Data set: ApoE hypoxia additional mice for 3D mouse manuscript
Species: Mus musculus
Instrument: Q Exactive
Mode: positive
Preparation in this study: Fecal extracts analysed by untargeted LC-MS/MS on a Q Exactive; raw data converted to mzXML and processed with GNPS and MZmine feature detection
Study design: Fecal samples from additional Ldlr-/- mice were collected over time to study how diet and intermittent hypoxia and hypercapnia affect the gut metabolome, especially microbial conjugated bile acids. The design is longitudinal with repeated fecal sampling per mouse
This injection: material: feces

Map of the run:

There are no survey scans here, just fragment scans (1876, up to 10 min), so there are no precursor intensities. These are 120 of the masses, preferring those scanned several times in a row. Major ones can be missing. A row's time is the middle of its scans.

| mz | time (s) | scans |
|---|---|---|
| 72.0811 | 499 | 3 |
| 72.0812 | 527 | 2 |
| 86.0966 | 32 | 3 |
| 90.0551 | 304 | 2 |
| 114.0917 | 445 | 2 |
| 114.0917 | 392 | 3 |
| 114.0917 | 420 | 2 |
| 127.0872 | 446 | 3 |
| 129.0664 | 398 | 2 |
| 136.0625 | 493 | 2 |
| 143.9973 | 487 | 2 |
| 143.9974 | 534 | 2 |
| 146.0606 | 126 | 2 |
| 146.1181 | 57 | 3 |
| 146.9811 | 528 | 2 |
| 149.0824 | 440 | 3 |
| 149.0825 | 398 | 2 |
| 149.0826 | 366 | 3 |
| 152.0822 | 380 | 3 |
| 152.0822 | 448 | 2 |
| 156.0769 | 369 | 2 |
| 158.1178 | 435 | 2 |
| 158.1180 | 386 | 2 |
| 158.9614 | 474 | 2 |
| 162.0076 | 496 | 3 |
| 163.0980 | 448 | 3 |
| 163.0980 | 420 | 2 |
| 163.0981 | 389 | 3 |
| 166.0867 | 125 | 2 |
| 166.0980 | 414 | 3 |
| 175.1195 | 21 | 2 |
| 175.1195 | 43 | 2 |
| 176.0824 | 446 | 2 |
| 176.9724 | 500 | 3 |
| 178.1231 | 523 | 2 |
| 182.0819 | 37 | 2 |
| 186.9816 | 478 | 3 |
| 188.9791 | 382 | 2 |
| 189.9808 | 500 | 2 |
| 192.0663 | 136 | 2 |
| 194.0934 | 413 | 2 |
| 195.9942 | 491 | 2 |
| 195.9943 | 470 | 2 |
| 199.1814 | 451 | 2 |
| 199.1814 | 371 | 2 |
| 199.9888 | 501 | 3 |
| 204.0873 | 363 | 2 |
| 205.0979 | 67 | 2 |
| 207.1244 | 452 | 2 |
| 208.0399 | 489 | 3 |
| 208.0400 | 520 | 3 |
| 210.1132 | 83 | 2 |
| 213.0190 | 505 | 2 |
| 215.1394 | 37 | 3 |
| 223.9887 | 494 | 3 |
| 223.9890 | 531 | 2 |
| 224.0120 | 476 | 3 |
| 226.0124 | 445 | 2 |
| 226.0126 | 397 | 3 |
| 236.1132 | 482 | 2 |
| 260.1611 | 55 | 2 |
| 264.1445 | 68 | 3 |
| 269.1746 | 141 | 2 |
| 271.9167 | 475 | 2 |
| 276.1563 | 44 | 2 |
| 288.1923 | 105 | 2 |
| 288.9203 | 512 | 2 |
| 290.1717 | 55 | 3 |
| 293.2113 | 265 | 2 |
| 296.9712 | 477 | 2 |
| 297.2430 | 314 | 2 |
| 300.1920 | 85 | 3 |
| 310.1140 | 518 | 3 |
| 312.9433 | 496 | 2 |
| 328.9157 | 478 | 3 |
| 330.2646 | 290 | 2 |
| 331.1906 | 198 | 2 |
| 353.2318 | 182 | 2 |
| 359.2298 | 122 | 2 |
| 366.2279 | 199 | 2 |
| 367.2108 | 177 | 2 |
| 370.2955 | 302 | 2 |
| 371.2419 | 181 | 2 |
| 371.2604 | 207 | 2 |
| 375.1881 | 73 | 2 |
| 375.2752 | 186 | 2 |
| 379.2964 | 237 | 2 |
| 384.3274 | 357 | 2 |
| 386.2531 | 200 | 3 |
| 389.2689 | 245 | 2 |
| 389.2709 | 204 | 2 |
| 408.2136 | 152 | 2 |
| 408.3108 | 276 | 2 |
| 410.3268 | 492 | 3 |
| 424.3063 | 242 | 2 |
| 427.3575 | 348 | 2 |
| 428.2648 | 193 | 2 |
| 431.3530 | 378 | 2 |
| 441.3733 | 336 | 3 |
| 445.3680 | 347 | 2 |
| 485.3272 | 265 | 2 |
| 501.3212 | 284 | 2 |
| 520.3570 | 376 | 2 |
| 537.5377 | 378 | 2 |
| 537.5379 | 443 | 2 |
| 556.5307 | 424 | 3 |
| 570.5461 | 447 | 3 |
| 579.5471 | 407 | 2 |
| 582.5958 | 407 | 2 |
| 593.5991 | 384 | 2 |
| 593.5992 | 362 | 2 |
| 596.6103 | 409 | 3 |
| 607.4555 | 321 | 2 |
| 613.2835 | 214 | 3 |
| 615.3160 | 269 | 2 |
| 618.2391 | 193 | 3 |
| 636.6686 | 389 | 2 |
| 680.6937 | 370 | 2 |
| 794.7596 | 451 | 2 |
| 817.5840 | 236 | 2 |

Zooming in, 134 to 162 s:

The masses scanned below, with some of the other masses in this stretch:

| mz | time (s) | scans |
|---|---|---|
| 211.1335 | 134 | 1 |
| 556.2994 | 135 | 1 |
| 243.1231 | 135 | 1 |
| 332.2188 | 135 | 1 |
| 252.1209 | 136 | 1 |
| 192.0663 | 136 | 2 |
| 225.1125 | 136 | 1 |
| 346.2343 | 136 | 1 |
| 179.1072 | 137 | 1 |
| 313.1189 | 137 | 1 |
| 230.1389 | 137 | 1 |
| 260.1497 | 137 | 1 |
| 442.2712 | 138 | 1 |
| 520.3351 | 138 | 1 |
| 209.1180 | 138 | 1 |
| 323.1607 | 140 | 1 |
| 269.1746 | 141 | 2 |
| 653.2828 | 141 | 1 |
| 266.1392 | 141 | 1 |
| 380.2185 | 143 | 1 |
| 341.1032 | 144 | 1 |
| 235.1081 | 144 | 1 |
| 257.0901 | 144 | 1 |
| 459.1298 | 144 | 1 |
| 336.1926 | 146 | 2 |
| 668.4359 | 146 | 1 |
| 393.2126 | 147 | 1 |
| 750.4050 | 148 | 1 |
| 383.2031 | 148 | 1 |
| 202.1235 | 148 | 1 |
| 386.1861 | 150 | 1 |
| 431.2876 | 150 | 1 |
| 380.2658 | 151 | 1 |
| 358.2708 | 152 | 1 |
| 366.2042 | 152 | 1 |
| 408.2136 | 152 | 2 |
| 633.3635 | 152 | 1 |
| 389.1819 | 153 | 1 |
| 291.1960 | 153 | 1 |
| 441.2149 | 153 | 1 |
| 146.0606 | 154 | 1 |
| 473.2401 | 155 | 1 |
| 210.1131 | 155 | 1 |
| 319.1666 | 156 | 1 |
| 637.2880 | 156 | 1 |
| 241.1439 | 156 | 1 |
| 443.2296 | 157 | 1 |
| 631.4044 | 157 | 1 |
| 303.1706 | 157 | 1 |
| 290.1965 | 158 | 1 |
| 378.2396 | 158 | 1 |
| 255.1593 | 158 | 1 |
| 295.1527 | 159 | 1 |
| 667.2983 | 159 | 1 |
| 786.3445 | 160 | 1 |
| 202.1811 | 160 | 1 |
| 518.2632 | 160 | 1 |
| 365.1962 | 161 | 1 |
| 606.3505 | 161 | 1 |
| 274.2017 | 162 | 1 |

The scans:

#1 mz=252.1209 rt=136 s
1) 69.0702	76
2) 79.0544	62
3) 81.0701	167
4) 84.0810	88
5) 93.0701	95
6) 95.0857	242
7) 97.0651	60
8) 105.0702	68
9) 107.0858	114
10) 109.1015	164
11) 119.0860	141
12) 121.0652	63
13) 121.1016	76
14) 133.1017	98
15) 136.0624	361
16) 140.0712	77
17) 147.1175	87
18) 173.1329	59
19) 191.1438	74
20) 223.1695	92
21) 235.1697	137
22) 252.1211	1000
The ion is C11H19NNaO4+. This ion alone may not settle the call.
Peak formulas, by exact mass: m/z 69.0702 C5H9+; m/z 79.0544 C6H7+; m/z 81.0701 C6H9+; m/z 84.0810 C5H10N+; m/z 93.0701 C7H9+; m/z 95.0857 C7H11+; m/z 97.0651 C6H9O+; m/z 105.0702 C8H9+; m/z 107.0858 C8H11+; m/z 109.1015 C8H13+; m/z 119.0860 C9H11+; m/z 121.0652 C8H9O+; m/z 133.1017 C10H13+; m/z 140.0712 C7H10NO2+; m/z 252.1211 precursor

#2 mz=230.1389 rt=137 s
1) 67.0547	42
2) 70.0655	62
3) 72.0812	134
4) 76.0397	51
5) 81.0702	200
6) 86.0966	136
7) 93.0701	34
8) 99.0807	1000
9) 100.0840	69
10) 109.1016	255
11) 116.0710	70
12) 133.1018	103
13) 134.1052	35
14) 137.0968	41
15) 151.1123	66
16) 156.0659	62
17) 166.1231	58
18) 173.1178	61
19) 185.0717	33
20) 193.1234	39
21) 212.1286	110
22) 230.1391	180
Ion C11H20NO4+, likely [M+H]+ of C11H19NO4; structure open. Class: Carboxylic acids and derivatives.
Peak formulas, by exact mass: m/z 67.0547 C5H7+; m/z 70.0655 C4H8N+; m/z 72.0812 C4H10N+; m/z 76.0397 C2H6NO2+; m/z 81.0702 C6H9+; m/z 86.0966 C5H12N+; m/z 99.0807 C6H11O+; m/z 109.1016 C8H13+; m/z 116.0710 C5H10NO2+; m/z 133.1018 C10H13+; m/z 137.0968 C9H13O+; m/z 151.1123 C10H15O+; m/z 156.0659 C7H10NO3+; m/z 166.1231 C10H16NO+; m/z 173.1178 C9H17O3+; m/z 212.1286 C11H18NO3+; m/z 230.1391 precursor

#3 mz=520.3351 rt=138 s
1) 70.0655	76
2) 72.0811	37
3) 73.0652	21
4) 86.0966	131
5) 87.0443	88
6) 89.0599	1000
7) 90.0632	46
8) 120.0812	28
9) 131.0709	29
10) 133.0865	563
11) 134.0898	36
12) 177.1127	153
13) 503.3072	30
The ion is C22H50NO12+. Class: Organooxygen compounds.
Peak formulas, by exact mass: m/z 87.0443 C4H7O2+; m/z 89.0599 C4H9O2+; m/z 133.0865 C6H13O3+; m/z 177.1127 C8H17O4+

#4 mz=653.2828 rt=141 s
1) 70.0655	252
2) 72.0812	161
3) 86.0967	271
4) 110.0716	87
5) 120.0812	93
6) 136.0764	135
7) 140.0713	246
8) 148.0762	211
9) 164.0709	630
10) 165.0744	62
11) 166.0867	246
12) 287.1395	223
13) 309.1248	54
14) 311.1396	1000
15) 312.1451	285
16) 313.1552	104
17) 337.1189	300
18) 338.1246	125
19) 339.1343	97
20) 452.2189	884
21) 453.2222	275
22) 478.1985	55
Fragments with one fitting formula: 140.0713 C7H10NO2+, 136.0764 C8H10NO+, 120.0812 C8H10N+, 110.0716 C5H8N3+, 86.0967 C5H12N+, 72.0812 C4H10N+, 70.0655 C4H8N+. Commonly read as 86.0967 (leucine or isoleucine immonium), 70.0655 (proline immonium), though other structures fit.

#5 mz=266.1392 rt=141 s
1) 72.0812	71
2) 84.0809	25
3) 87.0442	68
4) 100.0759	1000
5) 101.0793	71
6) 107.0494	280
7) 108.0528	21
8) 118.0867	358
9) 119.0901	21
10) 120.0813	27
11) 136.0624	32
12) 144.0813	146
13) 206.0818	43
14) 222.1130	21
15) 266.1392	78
The ion is C14H20NO4+.
Peak formulas, by exact mass: m/z 72.0812 C4H10N+; m/z 87.0442 C4H7O2+; m/z 100.0759 C5H10NO+; m/z 107.0494 C7H7O+; m/z 118.0867 C5H12NO2+; m/z 144.0813 C10H10N+; m/z 206.0818 C11H12NO3+; m/z 266.1392 precursor

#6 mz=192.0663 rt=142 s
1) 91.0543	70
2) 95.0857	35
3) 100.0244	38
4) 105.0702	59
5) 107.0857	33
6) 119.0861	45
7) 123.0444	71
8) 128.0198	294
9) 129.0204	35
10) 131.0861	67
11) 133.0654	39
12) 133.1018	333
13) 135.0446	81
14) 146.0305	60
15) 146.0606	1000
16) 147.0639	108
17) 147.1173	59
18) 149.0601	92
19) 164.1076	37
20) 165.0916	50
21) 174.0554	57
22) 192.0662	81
Ion C10H10NO3+, likely [M+H]+ of C10H9NO3; structure open.
Peak formulas, by exact mass: m/z 91.0543 C7H7+; m/z 105.0702 C8H9+; m/z 123.0444 C7H7O2+; m/z 135.0446 C8H7O2+; m/z 146.0606 C9H8NO+; m/z 149.0601 C9H9O2+; m/z 174.0554 C10H8NO2+; m/z 192.0662 precursor
Structure candidates for C10H9NO3 [M+H]+, most likely first: 41% 5-hydroxyindole-3-acetic acid, O=C(O)Cc1c[nH]c2ccc(O)cc12; 12% (2-oxo-2,3-dihydro-1H-indol-3-yl)acetic acid, O=C(O)CC1C(O)=Nc2ccccc21; 47% other

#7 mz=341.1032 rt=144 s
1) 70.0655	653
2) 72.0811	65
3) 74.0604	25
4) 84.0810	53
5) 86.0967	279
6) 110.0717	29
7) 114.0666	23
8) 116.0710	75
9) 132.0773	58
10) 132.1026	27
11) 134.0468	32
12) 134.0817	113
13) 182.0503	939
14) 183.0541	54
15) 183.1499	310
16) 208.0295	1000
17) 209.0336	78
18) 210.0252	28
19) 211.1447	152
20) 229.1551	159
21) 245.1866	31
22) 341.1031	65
Fragments with one fitting formula: 134.0817 C5H12NO3+, 116.0710 C5H10NO2+, 86.0967 C5H12N+, 84.0810 C5H10N+, 72.0811 C4H10N+, 70.0655 C4H8N+. Commonly read as 86.0967 (leucine or isoleucine immonium), 70.0655 (proline immonium), though other structures fit.

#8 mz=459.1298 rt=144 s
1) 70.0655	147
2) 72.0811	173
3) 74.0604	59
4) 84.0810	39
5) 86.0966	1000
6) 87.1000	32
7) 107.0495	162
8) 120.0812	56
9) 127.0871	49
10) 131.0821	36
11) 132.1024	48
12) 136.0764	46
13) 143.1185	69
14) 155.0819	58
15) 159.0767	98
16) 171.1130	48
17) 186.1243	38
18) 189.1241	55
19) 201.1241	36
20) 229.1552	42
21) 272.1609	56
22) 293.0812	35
Fragments with one fitting formula: 159.0767 C6H11N2O3+, 155.0819 C7H11N2O2+, 143.1185 C7H15N2O+, 120.0812 C8H10N+, 107.0495 C7H7O+, 86.0966 C5H12N+, 74.0604 C3H8NO+, 72.0811 C4H10N+, 70.0655 C4H8N+. Commonly read as 86.0966 (leucine or isoleucine immonium), though other structures fit. Formula candidates: C16H23N6O8S+ 0.09.

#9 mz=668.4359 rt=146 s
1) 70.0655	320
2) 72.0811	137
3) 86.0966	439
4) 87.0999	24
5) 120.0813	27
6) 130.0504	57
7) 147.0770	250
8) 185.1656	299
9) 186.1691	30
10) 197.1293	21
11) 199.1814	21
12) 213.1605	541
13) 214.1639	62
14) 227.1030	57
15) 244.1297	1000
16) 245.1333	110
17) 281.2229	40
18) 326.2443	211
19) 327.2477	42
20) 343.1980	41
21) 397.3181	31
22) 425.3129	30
Ion C32H58N7O8+, likely [M+H]+ of C32H57N7O8; structure open.
Peak formulas, by exact mass: m/z 70.0655 C4H8N+; m/z 72.0811 C4H10N+; m/z 86.0966 C5H12N+; m/z 130.0504 C5H8NO3+; m/z 147.0770 C5H11N2O3+; m/z 185.1656 C10H21N2O+; m/z 213.1605 C11H21N2O2+; m/z 227.1030 C10H15N2O4+; m/z 244.1297 C10H18N3O4+; m/z 281.2229 C16H29N2O2+; m/z 326.2443 C17H32N3O3+; m/z 343.1980 C15H27N4O5+

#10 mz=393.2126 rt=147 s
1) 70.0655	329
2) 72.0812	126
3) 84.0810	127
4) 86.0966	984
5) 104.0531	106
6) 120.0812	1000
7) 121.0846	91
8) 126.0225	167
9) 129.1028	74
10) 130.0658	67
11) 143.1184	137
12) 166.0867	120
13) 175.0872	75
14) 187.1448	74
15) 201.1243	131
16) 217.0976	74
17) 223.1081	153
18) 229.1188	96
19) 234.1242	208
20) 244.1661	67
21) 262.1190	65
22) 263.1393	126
Ion C19H29N4O5+, likely [M+H]+ of C19H28N4O5; structure open. Class: Polypeptides.
Peak formulas, by exact mass: m/z 70.0655 C4H8N+; m/z 72.0812 C4H10N+; m/z 84.0810 C5H10N+; m/z 86.0966 C5H12N+; m/z 120.0812 C8H10N+; m/z 129.1028 C6H13N2O+; m/z 130.0658 C9H8N+; m/z 143.1184 C7H15N2O+; m/z 166.0867 C9H12NO2+; m/z 175.0872 C10H11N2O+; m/z 187.1448 C9H19N2O2+; m/z 201.1243 C9H17N2O3+; m/z 217.0976 C12H13N2O2+; m/z 223.1081 C11H15N2O3+; m/z 229.1188 C10H17N2O4+; m/z 234.1242 C12H16N3O2+; m/z 244.1661 C11H22N3O3+; m/z 262.1190 C13H16N3O3+; m/z 263.1393 C14H19N2O3+

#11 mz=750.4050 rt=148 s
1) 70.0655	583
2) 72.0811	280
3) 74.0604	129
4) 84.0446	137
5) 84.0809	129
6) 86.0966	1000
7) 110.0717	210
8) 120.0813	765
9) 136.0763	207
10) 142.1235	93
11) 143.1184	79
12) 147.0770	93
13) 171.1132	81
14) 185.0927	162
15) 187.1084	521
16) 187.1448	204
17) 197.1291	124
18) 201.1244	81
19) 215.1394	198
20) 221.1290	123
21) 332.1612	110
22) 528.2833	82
Fragments with one fitting formula: 171.1132 C8H15N2O2+, 147.0770 C5H11N2O3+, 143.1184 C7H15N2O+, 142.1235 C8H16NO+, 136.0763 C8H10NO+, 120.0813 C8H10N+, 110.0717 C5H8N3+, 86.0966 C5H12N+, 84.0809 C5H10N+, 84.0446 C4H6NO+, 74.0604 C3H8NO+, 72.0811 C4H10N+, 70.0655 C4H8N+. Commonly read as 136.0763 (tyrosine immonium), 120.0813 (phenylalanine immonium), 110.0717 (histidine immonium), though other structures fit.

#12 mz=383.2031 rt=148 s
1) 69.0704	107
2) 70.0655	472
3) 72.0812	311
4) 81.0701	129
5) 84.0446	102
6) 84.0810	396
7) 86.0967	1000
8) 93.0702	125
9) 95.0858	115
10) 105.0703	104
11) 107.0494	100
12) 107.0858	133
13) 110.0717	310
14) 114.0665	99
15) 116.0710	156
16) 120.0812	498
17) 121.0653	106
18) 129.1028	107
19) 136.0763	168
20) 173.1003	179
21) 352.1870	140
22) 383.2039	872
Fragments with one fitting formula: 136.0763 C8H10NO+, 129.1028 C6H13N2O+, 121.0653 C8H9O+, 120.0812 C8H10N+, 116.0710 C5H10NO2+, 114.0665 C4H8N3O+, 110.0717 C5H8N3+, 107.0858 C8H11+, 107.0494 C7H7O+, 105.0703 C8H9+, 95.0858 C7H11+, 93.0702 C7H9+, 86.0967 C5H12N+, 84.0810 C5H10N+, 84.0446 C4H6NO+, 81.0701 C6H9+, 72.0812 C4H10N+, 70.0655 C4H8N+, 69.0704 C5H9+. Commonly read as 136.0763 (tyrosine immonium), 120.0812 (phenylalanine immonium), 110.0717 (histidine immonium), though other structures fit. Formula candidates: C15H31N2O9+ 0.18.

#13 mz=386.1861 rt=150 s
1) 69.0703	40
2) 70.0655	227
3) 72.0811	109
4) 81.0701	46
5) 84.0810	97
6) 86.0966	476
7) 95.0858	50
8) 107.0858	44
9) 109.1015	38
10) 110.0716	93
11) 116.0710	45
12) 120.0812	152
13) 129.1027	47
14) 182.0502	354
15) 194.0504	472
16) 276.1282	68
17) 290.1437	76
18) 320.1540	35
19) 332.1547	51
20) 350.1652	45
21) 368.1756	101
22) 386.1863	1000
Neutral losses: H2O to 368.1756, 3 H2O to 332.1547. Formula candidates: C16H28N5O4S+ 0.53. The first would be C16H27N5O4S as [M+H]+. Assuming C16H28N5O4S+: fragment formulas: 368.1756 C16H26N5O3S+, 350.1652 C16H24N5O2S+, 332.1547 C16H22N5OS+, 320.1540 C15H22N5OS+, 194.0504 C7H8N5S+, 182.0502 C6H8N5S+, 129.1027 C6H13N2O+, 120.0812 C8H10N+, 116.0710 C5H10NO2+, 110.0716 C5H8N3+, 109.1015 C8H13+, 107.0858 C8H11+, 95.0858 C7H11+, 86.0966 C5H12N+, 84.0810 C5H10N+, 81.0701 C6H9+, 72.0811 C4H10N+, 70.0655 C4H8N+, 69.0703 C5H9+.

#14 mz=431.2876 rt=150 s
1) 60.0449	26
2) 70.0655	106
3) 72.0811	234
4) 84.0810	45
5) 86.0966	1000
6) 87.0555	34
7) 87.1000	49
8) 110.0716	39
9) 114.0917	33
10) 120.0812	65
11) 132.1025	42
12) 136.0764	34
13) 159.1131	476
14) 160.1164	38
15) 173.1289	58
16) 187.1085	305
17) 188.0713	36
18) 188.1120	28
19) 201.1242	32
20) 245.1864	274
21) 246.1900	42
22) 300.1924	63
Ion C20H39N4O6+, likely [M+H]+ of C20H38N4O6; structure open.
Peak formulas, by exact mass: m/z 70.0655 C4H8N+; m/z 72.0811 C4H10N+; m/z 84.0810 C5H10N+; m/z 86.0966 C5H12N+; m/z 120.0812 C8H10N+; m/z 132.1025 C6H14NO2+; m/z 159.1131 C7H15N2O2+; m/z 173.1289 C8H17N2O2+; m/z 187.1085 C8H15N2O3+; m/z 245.1864 C12H25N2O3+; m/z 300.1924 C14H26N3O4+

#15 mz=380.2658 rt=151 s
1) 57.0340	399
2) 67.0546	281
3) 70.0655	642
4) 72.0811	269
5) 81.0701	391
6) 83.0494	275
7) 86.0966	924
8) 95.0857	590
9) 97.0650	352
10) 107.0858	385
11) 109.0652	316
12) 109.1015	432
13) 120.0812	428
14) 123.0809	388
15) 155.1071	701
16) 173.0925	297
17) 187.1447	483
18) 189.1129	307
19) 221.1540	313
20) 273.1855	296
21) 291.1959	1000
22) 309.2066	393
Best ion formula, uncertain: C18H38NO7+.
Peak formulas, by exact mass: m/z 57.0340 C3H5O+; m/z 67.0546 C5H7+; m/z 81.0701 C6H9+; m/z 83.0494 C5H7O+; m/z 95.0857 C7H11+; m/z 97.0650 C6H9O+; m/z 107.0858 C8H11+; m/z 109.0652 C7H9O+; m/z 109.1015 C8H13+; m/z 123.0809 C8H11O+; m/z 155.1071 C9H15O2+; m/z 189.1129 C9H17O4+; m/z 291.1959 C18H27O3+; m/z 309.2066 C18H29O4+

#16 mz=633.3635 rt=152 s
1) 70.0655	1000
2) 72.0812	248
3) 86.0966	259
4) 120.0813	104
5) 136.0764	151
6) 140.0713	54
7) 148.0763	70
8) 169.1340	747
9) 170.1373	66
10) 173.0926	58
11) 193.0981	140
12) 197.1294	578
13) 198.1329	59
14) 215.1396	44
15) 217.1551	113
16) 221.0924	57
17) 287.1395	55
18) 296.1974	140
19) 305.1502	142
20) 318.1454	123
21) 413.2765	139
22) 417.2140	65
Ion C31H49N6O8+, likely [M+H]+ of C31H48N6O8; structure open. Class: Polypeptides.
Peak formulas, by exact mass: m/z 70.0655 C4H8N+; m/z 72.0812 C4H10N+; m/z 86.0966 C5H12N+; m/z 120.0813 C8H10N+; m/z 136.0764 C8H10NO+; m/z 140.0713 C7H10NO2+; m/z 148.0763 C9H10NO+; m/z 169.1340 C9H17N2O+; m/z 173.0926 C7H13N2O3+; m/z 193.0981 C10H13N2O2+; m/z 197.1294 C10H17N2O2+; m/z 215.1396 C10H19N2O3+; m/z 217.1551 C10H21N2O3+; m/z 221.0924 C11H13N2O3+; m/z 287.1395 C16H19N2O3+; m/z 296.1974 C15H26N3O3+; m/z 305.1502 C16H21N2O4+; m/z 318.1454 C16H20N3O4+; m/z 413.2765 C20H37N4O5+; m/z 417.2140 C21H29N4O5+
Structure candidates for C31H48N6O8 [M+H]+, most likely first: 22% CC(C)C(NC(=O)C(NC(=O)C(NC(=O)C1CCCN1C(=O)C(Cc1ccc(O)cc1)NC(=O)CN)C(C)C)C(C)C)C(=O)O (in silico); 78% other

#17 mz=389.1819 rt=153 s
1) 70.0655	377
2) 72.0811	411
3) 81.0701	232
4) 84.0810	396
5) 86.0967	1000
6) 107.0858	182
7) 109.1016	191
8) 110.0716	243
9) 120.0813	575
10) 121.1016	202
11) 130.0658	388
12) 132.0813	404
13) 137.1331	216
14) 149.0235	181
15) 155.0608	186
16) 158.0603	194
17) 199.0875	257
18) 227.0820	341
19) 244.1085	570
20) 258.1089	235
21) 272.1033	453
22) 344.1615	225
Ion C19H25N4O5+, likely [M+H]+ of C19H24N4O5; structure open.
Peak formulas, by exact mass: m/z 70.0655 C4H8N+; m/z 72.0811 C4H10N+; m/z 81.0701 C6H9+; m/z 84.0810 C5H10N+; m/z 86.0967 C5H12N+; m/z 107.0858 C8H11+; m/z 109.1016 C8H13+; m/z 110.0716 C5H8N3+; m/z 120.0813 C8H10N+; m/z 130.0658 C9H8N+; m/z 132.0813 C9H10N+; m/z 137.1331 C10H17+; m/z 149.0235 C8H5O3+; m/z 155.0608 C10H7N2+; m/z 158.0603 C10H8NO+; m/z 199.0875 C12H11N2O+; m/z 227.0820 C13H11N2O2+; m/z 244.1085 C13H14N3O2+; m/z 258.1089 C10H16N3O5+; m/z 272.1033 C14H14N3O3+; m/z 344.1615 C18H22N3O4+

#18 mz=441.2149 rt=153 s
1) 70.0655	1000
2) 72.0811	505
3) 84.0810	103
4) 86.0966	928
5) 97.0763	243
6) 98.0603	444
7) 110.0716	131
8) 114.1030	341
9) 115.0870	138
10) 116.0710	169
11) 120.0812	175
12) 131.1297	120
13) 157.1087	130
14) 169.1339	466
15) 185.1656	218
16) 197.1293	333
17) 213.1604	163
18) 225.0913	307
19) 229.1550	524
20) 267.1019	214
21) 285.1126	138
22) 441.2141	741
Fragments with one fitting formula: 169.1339 C9H17N2O+, 157.1087 C6H13N4O+, 131.1297 C5H15N4+, 120.0812 C8H10N+, 116.0710 C5H10NO2+, 115.0870 C5H11N2O+, 114.1030 C5H12N3+, 110.0716 C5H8N3+, 98.0603 C5H8NO+, 97.0763 C5H9N2+, 86.0966 C5H12N+, 84.0810 C5H10N+, 72.0811 C4H10N+, 70.0655 C4H8N+. Commonly read as 120.0812 (phenylalanine immonium), 86.0966 (leucine or isoleucine immonium), 70.0655 (proline immonium), though other structures fit.

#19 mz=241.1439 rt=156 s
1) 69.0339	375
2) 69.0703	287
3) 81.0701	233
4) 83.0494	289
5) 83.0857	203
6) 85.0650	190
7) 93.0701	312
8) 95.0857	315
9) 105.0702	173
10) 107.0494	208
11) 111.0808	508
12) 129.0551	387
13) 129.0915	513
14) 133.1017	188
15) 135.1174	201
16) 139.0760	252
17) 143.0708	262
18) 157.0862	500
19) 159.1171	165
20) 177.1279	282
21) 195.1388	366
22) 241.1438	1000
Ion C13H21O4+, likely [M+H]+ of C13H20O4; structure open.
Peak formulas, by exact mass: m/z 69.0339 C4H5O+; m/z 69.0703 C5H9+; m/z 81.0701 C6H9+; m/z 83.0494 C5H7O+; m/z 83.0857 C6H11+; m/z 85.0650 C5H9O+; m/z 93.0701 C7H9+; m/z 95.0857 C7H11+; m/z 105.0702 C8H9+; m/z 107.0494 C7H7O+; m/z 111.0808 C7H11O+; m/z 129.0551 C6H9O3+; m/z 129.0915 C7H13O2+; m/z 133.1017 C10H13+; m/z 135.1174 C10H15+; m/z 139.0760 C8H11O2+; m/z 143.0708 C7H11O3+; m/z 157.0862 C8H13O3+; m/z 159.1171 C12H15+; m/z 177.1279 C12H17O+; m/z 195.1388 C12H19O2+; m/z 241.1438 precursor

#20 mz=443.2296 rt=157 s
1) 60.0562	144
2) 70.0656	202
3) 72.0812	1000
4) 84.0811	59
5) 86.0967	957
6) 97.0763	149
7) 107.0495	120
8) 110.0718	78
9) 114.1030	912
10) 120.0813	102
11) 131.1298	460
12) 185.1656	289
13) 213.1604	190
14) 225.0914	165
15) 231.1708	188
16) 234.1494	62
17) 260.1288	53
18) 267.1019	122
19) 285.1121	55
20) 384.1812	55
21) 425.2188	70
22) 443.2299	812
Ion C23H31N4O5+, likely [M+H]+ of C23H30N4O5; structure open.
Peak formulas, by exact mass: m/z 70.0656 C4H8N+; m/z 72.0812 C4H10N+; m/z 84.0811 C5H10N+; m/z 86.0967 C5H12N+; m/z 97.0763 C5H9N2+; m/z 107.0495 C7H7O+; m/z 110.0718 C5H8N3+; m/z 114.1030 C5H12N3+; m/z 120.0813 C8H10N+; m/z 131.1298 C5H15N4+; m/z 185.1656 C10H21N2O+; m/z 213.1604 C11H21N2O2+; m/z 225.0914 C15H13O2+; m/z 231.1708 C11H23N2O3+; m/z 234.1494 C14H20NO2+; m/z 260.1288 C15H18NO3+; m/z 267.1019 C17H15O3+; m/z 285.1121 C17H17O4+; m/z 384.1812 C22H26NO5+; m/z 425.2188 C23H29N4O4+; m/z 443.2299 precursor

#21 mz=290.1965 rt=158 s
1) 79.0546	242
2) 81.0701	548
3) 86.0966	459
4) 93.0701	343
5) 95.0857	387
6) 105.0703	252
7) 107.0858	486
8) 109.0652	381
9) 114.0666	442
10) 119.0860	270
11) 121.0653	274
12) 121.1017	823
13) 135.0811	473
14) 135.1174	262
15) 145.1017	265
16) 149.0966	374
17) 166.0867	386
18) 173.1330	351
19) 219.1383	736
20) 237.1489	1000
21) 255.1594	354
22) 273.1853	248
The ion is C14H28NO5+.
Peak formulas, by exact mass: m/z 79.0546 C6H7+; m/z 81.0701 C6H9+; m/z 93.0701 C7H9+; m/z 95.0857 C7H11+; m/z 105.0703 C8H9+; m/z 107.0858 C8H11+; m/z 109.0652 C7H9O+; m/z 119.0860 C9H11+; m/z 121.0653 C8H9O+; m/z 135.0811 C9H11O+; m/z 135.1174 C10H15+; m/z 145.1017 C11H13+; m/z 149.0966 C10H13O+; m/z 173.1330 C13H17+; m/z 219.1383 C14H19O2+; m/z 237.1489 C14H21O3+; m/z 255.1594 C14H23O4+

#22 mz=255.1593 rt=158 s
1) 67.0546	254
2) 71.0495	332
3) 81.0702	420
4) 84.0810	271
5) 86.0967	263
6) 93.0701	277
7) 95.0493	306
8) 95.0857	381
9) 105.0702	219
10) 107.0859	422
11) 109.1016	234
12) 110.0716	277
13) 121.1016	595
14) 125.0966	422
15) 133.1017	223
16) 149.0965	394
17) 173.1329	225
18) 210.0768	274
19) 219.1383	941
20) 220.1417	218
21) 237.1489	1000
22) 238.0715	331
Neutral losses: H2O to 237.1489, 2 H2O to 219.1383, C6H10O4 to 109.1016. Fragments with one fitting formula: 149.0965 C10H13O+, 133.1017 C10H13+, 125.0966 C8H13O+, 110.0716 C5H8N3+, 109.1016 C8H13+, 107.0859 C8H11+, 105.0702 C8H9+, 95.0857 C7H11+, 95.0493 C6H7O+, 93.0701 C7H9+, 86.0967 C5H12N+, 84.0810 C5H10N+, 81.0702 C6H9+, 71.0495 C4H7O+, 67.0546 C5H7+. Commonly read as 110.0716 (histidine immonium), 86.0967 (leucine or isoleucine immonium), 84.0810 (lysine or pipecolate immonium), though other structures fit.

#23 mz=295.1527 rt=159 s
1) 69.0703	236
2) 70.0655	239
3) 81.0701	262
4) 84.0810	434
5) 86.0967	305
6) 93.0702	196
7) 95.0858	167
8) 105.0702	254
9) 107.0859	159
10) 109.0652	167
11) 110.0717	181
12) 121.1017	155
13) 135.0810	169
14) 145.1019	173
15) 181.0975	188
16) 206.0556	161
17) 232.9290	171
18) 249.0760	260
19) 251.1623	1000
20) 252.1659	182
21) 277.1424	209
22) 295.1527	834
Neutral losses: H2O to 277.1424, CO2 to 251.1623. Fragments with one fitting formula: 145.1019 C11H13+, 135.0810 C9H11O+, 110.0717 C5H8N3+, 109.0652 C7H9O+, 107.0859 C8H11+, 105.0702 C8H9+, 95.0858 C7H11+, 93.0702 C7H9+, 86.0967 C5H12N+, 84.0810 C5H10N+, 81.0701 C6H9+, 70.0655 C4H8N+, 69.0703 C5H9+. Commonly read as 110.0717 (histidine immonium), 86.0967 (leucine or isoleucine immonium), 84.0810 (lysine or pipecolate immonium), though other structures fit. Formula candidates: C12H19N6O3+ 0.28.

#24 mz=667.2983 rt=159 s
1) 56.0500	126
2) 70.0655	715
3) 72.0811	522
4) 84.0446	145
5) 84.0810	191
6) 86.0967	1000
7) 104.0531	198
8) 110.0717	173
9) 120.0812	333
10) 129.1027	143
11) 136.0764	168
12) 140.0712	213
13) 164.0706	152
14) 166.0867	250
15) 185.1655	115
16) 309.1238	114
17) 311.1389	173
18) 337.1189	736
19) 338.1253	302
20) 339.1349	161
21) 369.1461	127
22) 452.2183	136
Fragments with one fitting formula: 140.0712 C7H10NO2+, 136.0764 C8H10NO+, 129.1027 C6H13N2O+, 120.0812 C8H10N+, 110.0717 C5H8N3+, 86.0967 C5H12N+, 84.0810 C5H10N+, 84.0446 C4H6NO+, 72.0811 C4H10N+, 70.0655 C4H8N+, 56.0500 C3H6N+. Commonly read as 136.0764 (tyrosine immonium), 120.0812 (phenylalanine immonium), 110.0717 (histidine immonium), though other structures fit.

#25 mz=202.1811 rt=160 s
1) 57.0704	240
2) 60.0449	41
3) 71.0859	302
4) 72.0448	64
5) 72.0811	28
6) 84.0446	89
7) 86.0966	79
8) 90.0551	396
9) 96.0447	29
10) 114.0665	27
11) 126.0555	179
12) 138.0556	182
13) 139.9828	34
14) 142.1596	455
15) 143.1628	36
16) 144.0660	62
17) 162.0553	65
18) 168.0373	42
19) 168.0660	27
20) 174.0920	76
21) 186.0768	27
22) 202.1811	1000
Ion C11H24NO2+, likely [M+H]+ of C11H23NO2; structure open. Class: Carboxylic acids and derivatives.
Peak formulas, by exact mass: m/z 57.0704 C4H9+; m/z 60.0449 C2H6NO+; m/z 71.0859 C5H11+; m/z 72.0448 C3H6NO+; m/z 72.0811 C4H10N+; m/z 84.0446 C4H6NO+; m/z 86.0966 C5H12N+; m/z 90.0551 C3H8NO2+; m/z 142.1596 C9H20N+; m/z 202.1811 precursor

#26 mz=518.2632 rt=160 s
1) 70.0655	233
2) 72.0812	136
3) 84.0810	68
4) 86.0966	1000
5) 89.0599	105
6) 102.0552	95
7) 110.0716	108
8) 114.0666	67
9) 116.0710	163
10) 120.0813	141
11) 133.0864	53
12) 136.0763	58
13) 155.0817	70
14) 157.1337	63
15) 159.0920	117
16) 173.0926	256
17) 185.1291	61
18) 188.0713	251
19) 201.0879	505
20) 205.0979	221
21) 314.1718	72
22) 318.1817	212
Ion C25H36N5O7+, likely [M+H]+ of C25H35N5O7; structure open.
Peak formulas, by exact mass: m/z 70.0655 C4H8N+; m/z 72.0812 C4H10N+; m/z 84.0810 C5H10N+; m/z 86.0966 C5H12N+; m/z 102.0552 C4H8NO2+; m/z 110.0716 C5H8N3+; m/z 114.0666 C4H8N3O+; m/z 116.0710 C5H10NO2+; m/z 120.0813 C8H10N+; m/z 136.0763 C8H10NO+; m/z 155.0817 C7H11N2O2+; m/z 157.1337 C8H17N2O+; m/z 159.0920 C10H11N2+; m/z 173.0926 C7H13N2O3+; m/z 185.1291 C9H17N2O2+; m/z 188.0713 C11H10NO2+; m/z 201.0879 C8H13N2O4+; m/z 205.0979 C11H13N2O2+; m/z 314.1718 C14H24N3O5+; m/z 318.1817 C17H24N3O3+

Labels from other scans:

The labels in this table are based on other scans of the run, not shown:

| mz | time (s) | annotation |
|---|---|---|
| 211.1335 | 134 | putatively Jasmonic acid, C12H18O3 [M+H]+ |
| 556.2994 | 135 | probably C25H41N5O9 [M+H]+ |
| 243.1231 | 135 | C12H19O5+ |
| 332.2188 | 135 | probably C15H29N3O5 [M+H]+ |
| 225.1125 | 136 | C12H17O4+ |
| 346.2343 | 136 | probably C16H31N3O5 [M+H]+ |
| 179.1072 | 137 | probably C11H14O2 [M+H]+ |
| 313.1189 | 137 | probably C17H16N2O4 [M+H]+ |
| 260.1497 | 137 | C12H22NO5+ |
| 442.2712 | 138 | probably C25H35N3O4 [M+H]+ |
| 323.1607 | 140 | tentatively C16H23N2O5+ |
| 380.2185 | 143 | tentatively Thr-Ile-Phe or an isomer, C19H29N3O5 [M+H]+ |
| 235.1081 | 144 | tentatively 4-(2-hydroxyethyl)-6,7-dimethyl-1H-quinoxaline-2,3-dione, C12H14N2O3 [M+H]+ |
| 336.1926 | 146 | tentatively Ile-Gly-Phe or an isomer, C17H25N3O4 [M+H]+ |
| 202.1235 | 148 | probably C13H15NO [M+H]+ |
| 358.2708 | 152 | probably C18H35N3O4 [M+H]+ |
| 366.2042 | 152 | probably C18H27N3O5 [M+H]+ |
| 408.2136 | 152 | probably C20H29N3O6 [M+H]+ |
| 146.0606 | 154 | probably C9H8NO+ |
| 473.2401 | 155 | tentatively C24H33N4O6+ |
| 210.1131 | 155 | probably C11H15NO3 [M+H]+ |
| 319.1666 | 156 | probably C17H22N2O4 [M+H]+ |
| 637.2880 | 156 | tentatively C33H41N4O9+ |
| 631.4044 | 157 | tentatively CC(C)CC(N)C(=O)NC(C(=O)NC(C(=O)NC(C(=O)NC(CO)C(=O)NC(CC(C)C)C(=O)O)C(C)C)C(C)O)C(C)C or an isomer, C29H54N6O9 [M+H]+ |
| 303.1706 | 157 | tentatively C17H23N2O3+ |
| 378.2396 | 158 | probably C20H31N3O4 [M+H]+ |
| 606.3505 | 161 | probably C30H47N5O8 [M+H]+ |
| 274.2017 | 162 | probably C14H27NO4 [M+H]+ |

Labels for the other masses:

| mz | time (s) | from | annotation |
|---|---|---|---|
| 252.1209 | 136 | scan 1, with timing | probably [M+Na]+ of the molecule that gives 230.1389 (C11H19NO4) |
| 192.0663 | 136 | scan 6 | probably C10H9NO3 [M+H]+ |
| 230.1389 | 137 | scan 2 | probably C11H19NO4 [M+H]+ |
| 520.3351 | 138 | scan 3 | C22H50NO12+ |
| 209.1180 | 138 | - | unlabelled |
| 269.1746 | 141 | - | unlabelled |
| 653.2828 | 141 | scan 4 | unlabelled |
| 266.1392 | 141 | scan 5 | C14H20NO4+ |
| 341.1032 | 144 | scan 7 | unlabelled |
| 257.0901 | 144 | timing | probably [M+Na]+ of the molecule that gives 235.1081 (C12H14N2O3) |
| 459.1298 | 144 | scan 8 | unlabelled |
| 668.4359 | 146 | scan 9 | probably C32H57N7O8 [M+H]+ |
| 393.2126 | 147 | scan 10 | probably C19H28N4O5 [M+H]+ |
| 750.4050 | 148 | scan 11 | unlabelled |
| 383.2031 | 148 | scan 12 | unlabelled |
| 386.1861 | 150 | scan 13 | unlabelled |
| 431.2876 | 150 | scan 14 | probably C20H38N4O6 [M+H]+ |
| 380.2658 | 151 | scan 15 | tentatively C18H38NO7+ |
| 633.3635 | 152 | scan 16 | probably C31H48N6O8 [M+H]+ |
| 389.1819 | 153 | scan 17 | probably C19H24N4O5 [M+H]+ |
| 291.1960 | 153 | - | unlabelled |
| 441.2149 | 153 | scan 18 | unlabelled |
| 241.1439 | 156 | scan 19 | probably C13H20O4 [M+H]+ |
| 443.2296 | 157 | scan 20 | probably C23H30N4O5 [M+H]+ |
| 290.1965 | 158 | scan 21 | C14H28NO5+ |
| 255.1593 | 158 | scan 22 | unlabelled |
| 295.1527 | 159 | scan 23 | unlabelled |
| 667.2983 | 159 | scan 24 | unlabelled |
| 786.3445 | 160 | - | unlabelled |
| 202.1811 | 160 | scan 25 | probably C11H23NO2 [M+H]+ |
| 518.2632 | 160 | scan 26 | probably C25H35N5O7 [M+H]+ |
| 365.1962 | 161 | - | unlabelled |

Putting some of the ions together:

- At 137 s, 2 masses probably come from one molecule, C11H19NO4: 230.1389 [M+H]+ and 252.1209 [M+Na]+.
- At 144 s, 2 masses probably come from one molecule, tentatively 4-(2-hydroxyethyl)-6,7-dimethyl-1H-quinoxaline-2,3-dione (C12H14N2O3): 235.1081 [M+H]+ and 257.0901 [M+Na]+.